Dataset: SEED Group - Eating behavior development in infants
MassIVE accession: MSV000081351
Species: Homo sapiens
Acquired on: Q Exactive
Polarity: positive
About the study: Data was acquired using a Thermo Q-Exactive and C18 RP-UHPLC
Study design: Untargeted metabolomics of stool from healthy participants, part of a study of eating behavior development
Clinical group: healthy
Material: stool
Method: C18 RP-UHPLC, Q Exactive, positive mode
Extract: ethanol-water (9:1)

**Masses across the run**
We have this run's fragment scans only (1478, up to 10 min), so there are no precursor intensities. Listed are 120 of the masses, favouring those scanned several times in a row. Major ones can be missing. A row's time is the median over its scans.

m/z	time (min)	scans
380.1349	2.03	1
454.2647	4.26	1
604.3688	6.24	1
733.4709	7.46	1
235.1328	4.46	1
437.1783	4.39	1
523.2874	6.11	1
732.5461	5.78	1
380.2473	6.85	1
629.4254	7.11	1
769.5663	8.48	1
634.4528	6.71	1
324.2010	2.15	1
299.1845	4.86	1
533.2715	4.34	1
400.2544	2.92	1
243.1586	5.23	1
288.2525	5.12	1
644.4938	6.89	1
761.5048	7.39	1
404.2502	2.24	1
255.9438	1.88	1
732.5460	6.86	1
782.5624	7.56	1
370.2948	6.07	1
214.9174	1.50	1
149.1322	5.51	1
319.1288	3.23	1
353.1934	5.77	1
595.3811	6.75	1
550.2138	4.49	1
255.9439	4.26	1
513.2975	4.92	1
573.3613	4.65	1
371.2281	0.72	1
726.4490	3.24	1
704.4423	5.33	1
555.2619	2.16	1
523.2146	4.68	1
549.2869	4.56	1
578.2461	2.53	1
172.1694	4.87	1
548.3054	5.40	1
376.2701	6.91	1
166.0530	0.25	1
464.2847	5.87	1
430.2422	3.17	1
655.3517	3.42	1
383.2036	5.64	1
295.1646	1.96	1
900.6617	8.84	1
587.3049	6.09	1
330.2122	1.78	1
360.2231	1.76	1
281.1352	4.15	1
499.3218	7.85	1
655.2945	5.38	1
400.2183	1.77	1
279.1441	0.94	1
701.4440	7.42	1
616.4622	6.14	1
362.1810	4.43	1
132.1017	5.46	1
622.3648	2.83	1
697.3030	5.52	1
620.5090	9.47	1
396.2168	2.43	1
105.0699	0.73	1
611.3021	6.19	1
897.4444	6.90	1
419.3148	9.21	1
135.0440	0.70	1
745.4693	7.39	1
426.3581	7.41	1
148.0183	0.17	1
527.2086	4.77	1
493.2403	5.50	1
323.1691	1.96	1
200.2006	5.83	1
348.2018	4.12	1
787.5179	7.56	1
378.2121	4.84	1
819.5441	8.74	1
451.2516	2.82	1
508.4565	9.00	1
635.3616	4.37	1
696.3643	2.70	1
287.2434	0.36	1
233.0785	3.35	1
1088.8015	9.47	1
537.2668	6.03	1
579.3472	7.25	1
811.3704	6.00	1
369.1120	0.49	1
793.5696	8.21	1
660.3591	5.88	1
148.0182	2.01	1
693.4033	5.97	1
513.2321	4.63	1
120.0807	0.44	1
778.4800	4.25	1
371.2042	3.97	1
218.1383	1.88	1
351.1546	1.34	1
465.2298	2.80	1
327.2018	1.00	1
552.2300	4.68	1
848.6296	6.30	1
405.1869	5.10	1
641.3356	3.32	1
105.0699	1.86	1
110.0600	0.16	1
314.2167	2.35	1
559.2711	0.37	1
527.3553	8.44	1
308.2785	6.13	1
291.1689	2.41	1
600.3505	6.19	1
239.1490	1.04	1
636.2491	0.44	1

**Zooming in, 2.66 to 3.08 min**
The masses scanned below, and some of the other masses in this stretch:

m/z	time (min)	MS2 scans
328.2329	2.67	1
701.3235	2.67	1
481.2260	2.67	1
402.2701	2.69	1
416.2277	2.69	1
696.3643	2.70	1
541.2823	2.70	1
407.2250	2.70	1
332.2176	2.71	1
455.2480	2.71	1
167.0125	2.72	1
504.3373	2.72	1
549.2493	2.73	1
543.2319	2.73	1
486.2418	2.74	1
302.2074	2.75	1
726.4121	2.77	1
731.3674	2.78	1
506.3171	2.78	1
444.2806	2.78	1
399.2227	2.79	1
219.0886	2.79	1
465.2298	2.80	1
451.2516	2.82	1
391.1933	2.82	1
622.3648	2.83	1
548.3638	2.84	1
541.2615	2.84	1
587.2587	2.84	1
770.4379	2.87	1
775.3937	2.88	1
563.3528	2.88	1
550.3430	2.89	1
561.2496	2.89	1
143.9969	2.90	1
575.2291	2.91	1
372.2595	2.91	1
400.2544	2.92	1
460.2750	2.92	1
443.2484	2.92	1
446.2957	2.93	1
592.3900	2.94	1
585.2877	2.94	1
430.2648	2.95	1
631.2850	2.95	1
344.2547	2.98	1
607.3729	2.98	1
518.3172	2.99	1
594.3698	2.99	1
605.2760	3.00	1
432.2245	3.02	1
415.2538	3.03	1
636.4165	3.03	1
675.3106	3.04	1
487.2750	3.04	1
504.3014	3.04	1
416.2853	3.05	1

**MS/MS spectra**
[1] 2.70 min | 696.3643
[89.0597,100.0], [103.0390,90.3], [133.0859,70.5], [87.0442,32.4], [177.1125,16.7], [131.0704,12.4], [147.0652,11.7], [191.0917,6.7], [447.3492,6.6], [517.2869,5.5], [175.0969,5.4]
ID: By mass alone: 131.0704 C6H11O3+, 103.0390 C4H7O3+, 89.0597 C4H9O2+, 87.0442 C4H7O2+. Formula candidates: C28H58NO18+ 0.33. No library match.

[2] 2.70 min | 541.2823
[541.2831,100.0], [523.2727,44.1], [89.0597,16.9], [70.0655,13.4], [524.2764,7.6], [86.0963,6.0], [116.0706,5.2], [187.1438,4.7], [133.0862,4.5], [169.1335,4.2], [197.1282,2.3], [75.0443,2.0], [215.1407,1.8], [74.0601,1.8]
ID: Precursor loses H2O to 523.2727. By mass alone: 169.1335 C9H17N2O+, 116.0706 C5H10NO2+, 89.0597 C4H9O2+, 86.0963 C5H12N+, 70.0655 C4H8N+. Formula candidates: C20H41N6O11+ 0.16. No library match.

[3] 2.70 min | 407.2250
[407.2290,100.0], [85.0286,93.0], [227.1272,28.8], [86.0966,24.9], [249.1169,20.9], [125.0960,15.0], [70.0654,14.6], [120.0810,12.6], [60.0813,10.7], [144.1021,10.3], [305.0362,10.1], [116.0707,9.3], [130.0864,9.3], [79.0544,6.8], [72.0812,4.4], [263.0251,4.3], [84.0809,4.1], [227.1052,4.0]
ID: By mass alone: 144.1021 C7H14NO2+, 130.0864 C6H12NO2+, 125.0960 C8H13O+, 120.0810 C8H10N+, 116.0707 C5H10NO2+, 86.0966 C5H12N+, 85.0286 C4H5O2+, 79.0544 C6H7+, 70.0654 C4H8N+, 60.0813 C3H10N+. Formula: undetermined. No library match.

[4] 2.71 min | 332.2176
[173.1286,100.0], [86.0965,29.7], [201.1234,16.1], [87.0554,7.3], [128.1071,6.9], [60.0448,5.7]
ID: Ion C15H30N3O5+, likely [M+H]+ of C15H29N3O5; structure open.
Peak formulas, by exact mass:
- m/z 60.0448 C2H6NO+
- m/z 86.0965 C5H12N+
- m/z 87.0554 C3H7N2O+
- m/z 128.1071 C7H14NO+
- m/z 173.1286 C8H17N2O2+
- m/z 201.1234 C9H17N2O3+
Possible structures for C15H29N3O5 [M+H]+ (probability):
- Ser-Ile-Ile, CCC(C)C(NC(=O)C(NC(=O)C(N)CO)C(C)CC)C(=O)O, p=0.16
- Ser-Ile-Leu, CCC(C)C(NC(=O)C(N)CO)C(=O)NC(CC(C)C)C(=O)O, p=0.10
- Ser-Leu-Leu, CC(C)CC(NC(=O)C(CC(C)C)NC(=O)C(N)CO)C(=O)O, p=0.04
- Ser-Leu-Ile, CCC(C)C(NC(=O)C(CC(C)C)NC(=O)C(N)CO)C(=O)O, p=0.04
- none of these, p=0.66

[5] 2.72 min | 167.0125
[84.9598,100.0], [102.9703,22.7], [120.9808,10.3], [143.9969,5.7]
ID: Likely calcium adduct ion: CaC5H7N2O2+.

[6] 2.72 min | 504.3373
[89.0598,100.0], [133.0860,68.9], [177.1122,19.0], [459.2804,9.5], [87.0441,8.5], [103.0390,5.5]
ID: Tentatively CCOCCOCCOCCOCCOCCOCCOCCOCCOCCOCCO (C22H46O11, [M+NH4]+).
Peak formulas, by exact mass:
- m/z 87.0441 C4H7O2+
- m/z 89.0598 C4H9O2+
- m/z 103.0390 C4H7O3+
- m/z 177.1122 C8H17O4+
- m/z 459.2804 C20H43O11+ (C2H7N lost)
Possible structures for C22H46O11 [M+NH4]+ (probability):
- CCOCCOCCOCCOCCOCCOCCOCCOCCOCCOCCO, p=0.64
- OCCOCCOCCOCCOCCCCOCCOCCOCCOCCOCCO, p=0.03
- none of these, p=0.33

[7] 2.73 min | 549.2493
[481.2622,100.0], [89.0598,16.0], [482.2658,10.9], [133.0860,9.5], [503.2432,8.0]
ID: Formula candidates: C27H42NaO8S+ 0.58. Top candidate: [M+Na]+ of C27H42O8S. Under C27H42NaO8S+: assigned ions: 503.2432 C26H40NaO6S+, 481.2622 C26H41O6S+. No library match.

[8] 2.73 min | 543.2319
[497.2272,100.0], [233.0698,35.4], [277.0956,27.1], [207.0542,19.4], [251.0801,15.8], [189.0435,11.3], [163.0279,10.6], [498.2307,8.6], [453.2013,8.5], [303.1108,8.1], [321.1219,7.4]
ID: Tentative composition C26H36N2NaO9+. This ion alone may not settle the call.
Peak formulas, by exact mass:
- m/z 233.0698 C15H9N2O+
- m/z 251.0801 C13H12N2NaO2+
- m/z 277.0956 C15H14N2NaO2+
- m/z 303.1108 C17H16N2NaO2+
- m/z 321.1219 C17H18N2NaO3+
- m/z 497.2272 C25H34N2NaO7+ (CH2O2 lost)

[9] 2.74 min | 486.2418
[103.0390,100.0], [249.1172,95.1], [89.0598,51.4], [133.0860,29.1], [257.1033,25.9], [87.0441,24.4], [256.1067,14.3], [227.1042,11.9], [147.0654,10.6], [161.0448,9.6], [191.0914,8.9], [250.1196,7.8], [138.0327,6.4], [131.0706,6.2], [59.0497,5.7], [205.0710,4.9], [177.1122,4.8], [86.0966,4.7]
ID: By mass alone: 131.0706 C6H11O3+, 103.0390 C4H7O3+, 89.0598 C4H9O2+, 87.0441 C4H7O2+, 59.0497 C3H7O+. Formula: undetermined. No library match.

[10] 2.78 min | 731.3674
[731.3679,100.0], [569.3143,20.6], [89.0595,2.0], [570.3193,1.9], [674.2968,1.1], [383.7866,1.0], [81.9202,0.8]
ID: Ion C30H60NaO18+, likely [M+Na]+ of C30H60O18; structure open.
Peak formulas, by exact mass:
- m/z 89.0595 C4H9O2+
- m/z 569.3143 C24H50NaO13+
- m/z 731.3679 precursor
Possible structures for C30H60O18 [M+Na]+ (probability):
- OCCOCCOCCOCCOCCOCCOCCOCCOCCOCCOCCOCCOC1OC(CO)C(O)C(O)C1O (in silico), p=0.16
- none of these, p=0.84

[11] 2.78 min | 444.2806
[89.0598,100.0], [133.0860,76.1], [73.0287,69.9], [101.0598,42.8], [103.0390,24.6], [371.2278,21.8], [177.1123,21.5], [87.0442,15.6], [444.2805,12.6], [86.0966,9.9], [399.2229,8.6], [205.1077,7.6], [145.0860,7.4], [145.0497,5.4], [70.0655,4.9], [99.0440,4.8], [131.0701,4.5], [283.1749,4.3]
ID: Tentative composition C19H42NO10+.
Peak formulas, by exact mass:
- m/z 73.0287 C3H5O2+
- m/z 87.0442 C4H7O2+
- m/z 89.0598 C4H9O2+
- m/z 99.0440 C5H7O2+
- m/z 101.0598 C5H9O2+
- m/z 103.0390 C4H7O3+
- m/z 131.0701 C6H11O3+
- m/z 145.0497 C6H9O4+
- m/z 145.0860 C7H13O3+
- m/z 177.1123 C8H17O4+
- m/z 205.1077 C9H17O5+
- m/z 283.1749 C12H27O7+
- m/z 371.2278 C16H35O9+ (C3H7NO lost)
- m/z 399.2229 C17H35O10+ (C2H7N lost)
- m/z 444.2805 precursor
Possible structures for C19H38O10 [M+NH4]+ (probability):
- CCOC(=O)CCOCCOCCOCCOCCOCCOCCOCCO, p=0.45
- none of these, p=0.55

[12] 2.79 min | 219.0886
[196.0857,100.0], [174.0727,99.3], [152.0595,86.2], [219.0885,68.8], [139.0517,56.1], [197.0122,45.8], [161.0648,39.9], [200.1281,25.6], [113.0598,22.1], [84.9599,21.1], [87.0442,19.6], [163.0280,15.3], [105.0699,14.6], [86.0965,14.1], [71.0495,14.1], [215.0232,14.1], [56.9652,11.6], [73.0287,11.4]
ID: By mass alone: 113.0598 C6H9O2+, 87.0442 C4H7O2+, 86.0965 C5H12N+, 73.0287 C3H5O2+, 71.0495 C4H7O+. Formula: undetermined. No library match.

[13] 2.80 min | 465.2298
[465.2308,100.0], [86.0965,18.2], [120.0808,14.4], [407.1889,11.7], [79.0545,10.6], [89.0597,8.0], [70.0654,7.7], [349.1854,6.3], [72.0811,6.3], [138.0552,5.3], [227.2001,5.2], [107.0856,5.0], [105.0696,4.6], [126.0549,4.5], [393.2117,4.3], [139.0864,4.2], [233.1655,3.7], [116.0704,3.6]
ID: By mass alone: 139.0864 C7H11N2O+, 138.0552 C7H8NO2+, 126.0549 C6H8NO2+, 120.0808 C8H10N+, 116.0704 C5H10NO2+, 107.0856 C8H11+, 105.0696 C8H9+, 89.0597 C4H9O2+, 86.0965 C5H12N+, 79.0545 C6H7+, 72.0811 C4H10N+, 70.0654 C4H8N+. Formula: undetermined. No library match.

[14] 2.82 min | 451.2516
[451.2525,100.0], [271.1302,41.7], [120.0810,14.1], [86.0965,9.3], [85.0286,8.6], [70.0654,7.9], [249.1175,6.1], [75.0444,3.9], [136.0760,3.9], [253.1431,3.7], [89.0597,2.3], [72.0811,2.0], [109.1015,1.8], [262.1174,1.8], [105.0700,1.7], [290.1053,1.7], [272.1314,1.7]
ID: By mass alone: 136.0760 C8H10NO+, 120.0810 C8H10N+, 89.0597 C4H9O2+, 86.0965 C5H12N+, 85.0286 C4H5O2+, 75.0444 C3H7O2+, 70.0654 C4H8N+. Formula: undetermined. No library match.

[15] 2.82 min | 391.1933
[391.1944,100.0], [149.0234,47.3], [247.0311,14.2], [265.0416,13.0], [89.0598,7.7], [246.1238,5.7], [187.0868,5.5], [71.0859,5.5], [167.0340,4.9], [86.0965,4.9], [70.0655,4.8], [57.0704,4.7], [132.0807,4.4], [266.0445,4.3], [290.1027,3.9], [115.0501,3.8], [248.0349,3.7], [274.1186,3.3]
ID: By mass alone: 132.0807 C9H10N+, 115.0501 C4H7N2O2+, 89.0598 C4H9O2+, 86.0965 C5H12N+, 71.0859 C5H11+, 70.0655 C4H8N+, 57.0704 C4H9+. Formula: undetermined. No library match.

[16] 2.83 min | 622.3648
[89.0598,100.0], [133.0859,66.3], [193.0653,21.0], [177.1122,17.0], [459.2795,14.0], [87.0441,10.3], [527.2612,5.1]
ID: Ion C26H56NO15+, likely [M+NH4]+ of C26H52O15; structure open.
Peak formulas, by exact mass:
- m/z 87.0441 C4H7O2+
- m/z 89.0598 C4H9O2+
- m/z 177.1122 C8H17O4+
- m/z 193.0653 C14H9O+
- m/z 459.2795 C20H43O11+
Possible structures for C26H52O15 [M+NH4]+ (probability):
- CC1OC(OCCOCCOCCOCCOCCOCCOCCOCCOCCOCCO)C(O)C(O)C1O (in silico), p=0.08
- O=C(CO)OCCOCCOCCOCCOCCOCCOCCOCCOCCOCCOCCOCCO, p=0.04
- O=C(CCOCCOCCOCCOCCOCCOCCOCCOCCOCCOCCO)OCC(O)CO (in silico), p=0.03
- none of these, p=0.85

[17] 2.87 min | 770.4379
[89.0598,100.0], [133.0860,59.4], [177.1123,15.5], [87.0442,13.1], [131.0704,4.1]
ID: By mass alone: 89.0598 C4H9O2+, 87.0442 C4H7O2+. Formula: undetermined. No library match.

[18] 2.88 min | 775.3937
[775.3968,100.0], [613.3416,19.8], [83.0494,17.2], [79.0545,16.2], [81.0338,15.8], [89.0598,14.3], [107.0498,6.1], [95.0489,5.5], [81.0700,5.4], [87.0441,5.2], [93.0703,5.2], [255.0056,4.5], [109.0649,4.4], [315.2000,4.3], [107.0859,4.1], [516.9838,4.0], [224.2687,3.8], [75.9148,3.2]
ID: Precursor loses C6H10O5 to 613.3416. By mass alone: 109.0649 C7H9O+, 107.0859 C8H11+, 107.0498 C7H7O+, 93.0703 C7H9+, 89.0598 C4H9O2+, 87.0441 C4H7O2+, 83.0494 C5H7O+, 81.0700 C6H9+, 81.0338 C5H5O+, 79.0545 C6H7+. Formula: undetermined. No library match.

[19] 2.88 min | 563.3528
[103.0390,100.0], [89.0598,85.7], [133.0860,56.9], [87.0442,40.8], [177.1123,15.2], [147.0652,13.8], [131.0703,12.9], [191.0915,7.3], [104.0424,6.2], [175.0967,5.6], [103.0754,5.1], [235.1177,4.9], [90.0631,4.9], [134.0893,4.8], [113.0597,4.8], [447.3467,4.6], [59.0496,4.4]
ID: By mass alone: 131.0703 C6H11O3+, 103.0754 C5H11O2+, 103.0390 C4H7O3+, 89.0598 C4H9O2+, 87.0442 C4H7O2+. Formula: undetermined. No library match.

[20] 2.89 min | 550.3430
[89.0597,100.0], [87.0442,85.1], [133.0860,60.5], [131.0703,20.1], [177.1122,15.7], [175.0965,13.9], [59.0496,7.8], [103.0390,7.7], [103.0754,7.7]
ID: Ion C23H52NO13+, likely [M+NH4]+ of C23H48O13; structure open.
Peak formulas, by exact mass:
- m/z 59.0496 C3H7O+
- m/z 87.0442 C4H7O2+
- m/z 89.0597 C4H9O2+
- m/z 103.0390 C4H7O3+
- m/z 103.0754 C5H11O2+
- m/z 131.0703 C6H11O3+
- m/z 175.0965 C8H15O4+
- m/z 177.1122 C8H17O4+

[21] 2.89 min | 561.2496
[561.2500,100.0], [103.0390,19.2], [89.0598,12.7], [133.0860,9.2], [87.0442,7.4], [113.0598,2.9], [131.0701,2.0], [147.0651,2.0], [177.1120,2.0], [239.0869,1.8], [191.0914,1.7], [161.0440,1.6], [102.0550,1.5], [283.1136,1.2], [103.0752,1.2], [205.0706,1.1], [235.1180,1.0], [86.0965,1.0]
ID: Formula candidates: C21H41N2O15+ 0.81. Under C21H41N2O15+: fragments: 283.1136 C9H19N2O8+, 239.0869 C7H15N2O7+, 235.1180 C10H19O6+, 205.0706 C8H13O6+, 191.0914 C8H15O5+, 177.1120 C8H17O4+, 161.0440 C6H9O5+, 147.0651 C6H11O4+, 131.0701 C6H11O3+, 113.0598 C6H9O2+, 103.0752 C5H11O2+, 103.0390 C4H7O3+, 102.0550 C4H8NO2+, 89.0598 C4H9O2+, 87.0442 C4H7O2+, 86.0965 C5H12N+. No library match.

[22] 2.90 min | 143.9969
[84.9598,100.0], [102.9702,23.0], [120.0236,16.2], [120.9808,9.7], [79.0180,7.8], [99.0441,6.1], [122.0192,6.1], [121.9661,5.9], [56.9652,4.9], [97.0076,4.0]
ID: Reads as inorganic or metal-containing ion.

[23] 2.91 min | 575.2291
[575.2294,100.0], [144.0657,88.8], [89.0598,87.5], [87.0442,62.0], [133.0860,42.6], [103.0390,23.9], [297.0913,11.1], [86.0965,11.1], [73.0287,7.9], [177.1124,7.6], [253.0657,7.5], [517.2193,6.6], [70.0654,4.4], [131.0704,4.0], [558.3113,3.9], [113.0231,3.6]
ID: Formula candidates: C21H39N2O16+ 0.77. Under C21H39N2O16+: assigned product ions: 177.1124 C8H17O4+, 144.0657 C6H10NO3+, 131.0704 C6H11O3+, 113.0231 C5H5O3+, 103.0390 C4H7O3+, 89.0598 C4H9O2+, 87.0442 C4H7O2+, 86.0965 C5H12N+, 73.0287 C3H5O2+, 70.0654 C4H8N+. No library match.

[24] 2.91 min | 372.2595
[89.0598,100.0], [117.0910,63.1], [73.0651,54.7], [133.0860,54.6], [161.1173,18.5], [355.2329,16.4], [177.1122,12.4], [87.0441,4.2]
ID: [M+NH4]+ of C16H34O8, probably CCOCCOCCOCCOCCOCCOCCOCCO.
Peak formulas, by exact mass:
- m/z 73.0651 C4H9O+
- m/z 87.0441 C4H7O2+
- m/z 89.0598 C4H9O2+
- m/z 117.0910 C6H13O2+
- m/z 161.1173 C8H17O3+
- m/z 177.1122 C8H17O4+
- m/z 355.2329 C16H35O8+ (NH3 lost)
Possible structures for C16H34O8 [M+NH4]+ (probability):
- CCOCCOCCOCCOCCOCCOCCOCCO, p=0.73
- none of these, p=0.27

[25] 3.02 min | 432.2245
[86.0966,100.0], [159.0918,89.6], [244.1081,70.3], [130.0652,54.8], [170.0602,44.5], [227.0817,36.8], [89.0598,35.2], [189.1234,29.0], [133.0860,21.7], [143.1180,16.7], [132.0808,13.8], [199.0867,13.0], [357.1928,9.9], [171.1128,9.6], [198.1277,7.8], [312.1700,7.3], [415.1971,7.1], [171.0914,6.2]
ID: Tentative composition C21H30N5O5+.
Peak formulas, by exact mass:
- m/z 86.0966 C5H12N+
- m/z 130.0652 C9H8N+
- m/z 132.0808 C9H10N+
- m/z 143.1180 C7H15N2O+
- m/z 159.0918 C10H11N2+
- m/z 170.0602 C11H8NO+
- m/z 171.0914 C11H11N2+
- m/z 171.1128 C8H15N2O2+
- m/z 189.1234 C8H17N2O3+
- m/z 198.1277 C14H16N+
- m/z 199.0867 C12H11N2O+
- m/z 227.0817 C13H11N2O2+
- m/z 244.1081 C13H14N3O2+
- m/z 312.1700 C18H22N3O2+
- m/z 357.1928 C19H25N4O3+ (C2H5NO2 lost)
- m/z 415.1971 C21H27N4O5+ (NH3 lost)

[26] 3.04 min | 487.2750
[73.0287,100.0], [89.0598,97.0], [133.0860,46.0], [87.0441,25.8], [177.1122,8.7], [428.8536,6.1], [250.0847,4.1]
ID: Ion C21H43O12+, likely [M+H]+ of C21H42O12; structure open.
Peak formulas, by exact mass:
- m/z 73.0287 C3H5O2+
- m/z 87.0441 C4H7O2+
- m/z 89.0598 C4H9O2+
- m/z 177.1122 C8H17O4+
Possible structures for C21H42O12 [M+H]+ (probability):
- O=C(O)CCOCCOCCOCCOCCOCCOCCOCCOCCOCCO, p=0.20
- COC(=O)COCCOCCOCCOCCOCCOCCOCCOCCOCCO, p=0.14
- none of these, p=0.66

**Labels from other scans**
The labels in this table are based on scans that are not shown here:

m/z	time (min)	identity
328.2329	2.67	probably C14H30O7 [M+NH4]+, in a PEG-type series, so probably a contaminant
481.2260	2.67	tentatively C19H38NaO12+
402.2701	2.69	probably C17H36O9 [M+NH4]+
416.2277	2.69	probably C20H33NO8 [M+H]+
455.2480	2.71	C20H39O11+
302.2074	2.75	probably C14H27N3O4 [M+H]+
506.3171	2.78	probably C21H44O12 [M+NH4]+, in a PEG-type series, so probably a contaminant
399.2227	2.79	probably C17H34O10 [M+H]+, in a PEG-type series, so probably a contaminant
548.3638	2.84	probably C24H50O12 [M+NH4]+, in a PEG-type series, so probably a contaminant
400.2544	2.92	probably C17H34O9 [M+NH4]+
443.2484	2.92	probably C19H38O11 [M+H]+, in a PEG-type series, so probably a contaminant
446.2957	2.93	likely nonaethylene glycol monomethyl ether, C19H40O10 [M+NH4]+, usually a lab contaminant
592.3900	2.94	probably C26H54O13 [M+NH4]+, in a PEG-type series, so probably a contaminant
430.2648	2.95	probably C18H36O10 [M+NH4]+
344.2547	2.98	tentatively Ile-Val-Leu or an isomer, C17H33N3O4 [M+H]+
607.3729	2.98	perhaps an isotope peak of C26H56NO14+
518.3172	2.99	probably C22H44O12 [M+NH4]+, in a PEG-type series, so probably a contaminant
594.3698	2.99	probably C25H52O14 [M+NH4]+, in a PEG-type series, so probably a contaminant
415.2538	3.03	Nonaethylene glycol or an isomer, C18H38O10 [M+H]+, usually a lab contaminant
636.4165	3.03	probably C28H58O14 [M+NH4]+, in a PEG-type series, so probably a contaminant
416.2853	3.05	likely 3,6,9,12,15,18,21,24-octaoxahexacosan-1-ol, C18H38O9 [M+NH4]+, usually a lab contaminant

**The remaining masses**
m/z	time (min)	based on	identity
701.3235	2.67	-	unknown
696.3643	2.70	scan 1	unknown
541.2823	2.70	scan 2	unknown
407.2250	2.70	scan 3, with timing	probably [M+Na]+ of the molecule that gives 402.2701 (C17H36O9)
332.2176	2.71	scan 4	probably C15H29N3O5 [M+H]+
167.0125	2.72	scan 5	probably a calcium adduct ion
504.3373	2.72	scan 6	tentatively CCOCCOCCOCCOCCOCCOCCOCCOCCOCCOCCO, C22H46O11 [M+NH4]+, usually a lab contaminant
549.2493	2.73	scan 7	unknown
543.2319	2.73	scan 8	tentatively C26H36N2NaO9+
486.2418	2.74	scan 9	unknown
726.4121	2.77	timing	probably [M+NH4]+ of the molecule that gives 731.3674 (C30H60O18), in a PEG-type series, so probably a contaminant
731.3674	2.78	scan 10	probably C30H60O18 [M+Na]+, in a PEG-type series, so probably a contaminant
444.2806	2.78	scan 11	tentatively C19H42NO10+
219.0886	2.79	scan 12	unknown
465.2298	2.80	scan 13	unknown
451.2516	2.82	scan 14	unknown
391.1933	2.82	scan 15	unknown
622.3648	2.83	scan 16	probably C26H52O15 [M+NH4]+
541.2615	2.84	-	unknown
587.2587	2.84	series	likely an ethoxylated polymer, one of a series 44.026 Da apart in neutral mass
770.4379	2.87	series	likely an ethoxylated polymer, one of a series 44.026 Da apart in neutral mass
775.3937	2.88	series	likely an ethoxylated polymer, one of a series 44.026 Da apart in neutral mass
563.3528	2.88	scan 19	unknown
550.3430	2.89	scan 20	probably C23H48O13 [M+NH4]+, in a PEG-type series, so probably a contaminant
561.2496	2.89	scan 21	unknown
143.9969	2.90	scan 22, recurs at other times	probably an inorganic or metal-containing ion (perhaps background, or a peak's tail)
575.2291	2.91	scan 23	unknown
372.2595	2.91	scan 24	likely CCOCCOCCOCCOCCOCCOCCOCCO, C16H34O8 [M+NH4]+, usually a lab contaminant
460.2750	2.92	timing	probably [M+NH4]+ of the molecule that gives 443.2484 (C19H38O11), in a PEG-type series, so probably a contaminant
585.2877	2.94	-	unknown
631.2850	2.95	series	likely an ethoxylated polymer, one of a series 44.026 Da apart in neutral mass
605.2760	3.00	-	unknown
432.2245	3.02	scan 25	tentatively C21H30N5O5+
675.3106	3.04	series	likely an ethoxylated polymer, one of a series 44.026 Da apart in neutral mass
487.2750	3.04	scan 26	probably C21H42O12 [M+H]+, in a PEG-type series, so probably a contaminant
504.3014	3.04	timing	probably [M+NH4]+ of the molecule that gives 487.2750 (C21H42O12), in a PEG-type series, so probably a contaminant

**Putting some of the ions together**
- At 2.69 min, 2 masses probably come from one molecule, C17H36O9: 402.2701 [M+NH4]+ and 407.2250 [M+Na]+.
- At 2.78 min, 2 masses probably come from one molecule, C30H60O18, in a PEG-type series, so probably a contaminant: 731.3674 [M+Na]+ and 726.4121 [M+NH4]+.
- At 2.92 min, 2 masses probably come from one molecule, C19H38O11, in a PEG-type series, so probably a contaminant: 443.2484 [M+H]+ and 460.2750 [M+NH4]+.
- At 3.04 min, 2 masses probably come from one molecule, C21H42O12, in a PEG-type series, so probably a contaminant: 487.2750 [M+H]+ and 504.3014 [M+NH4]+.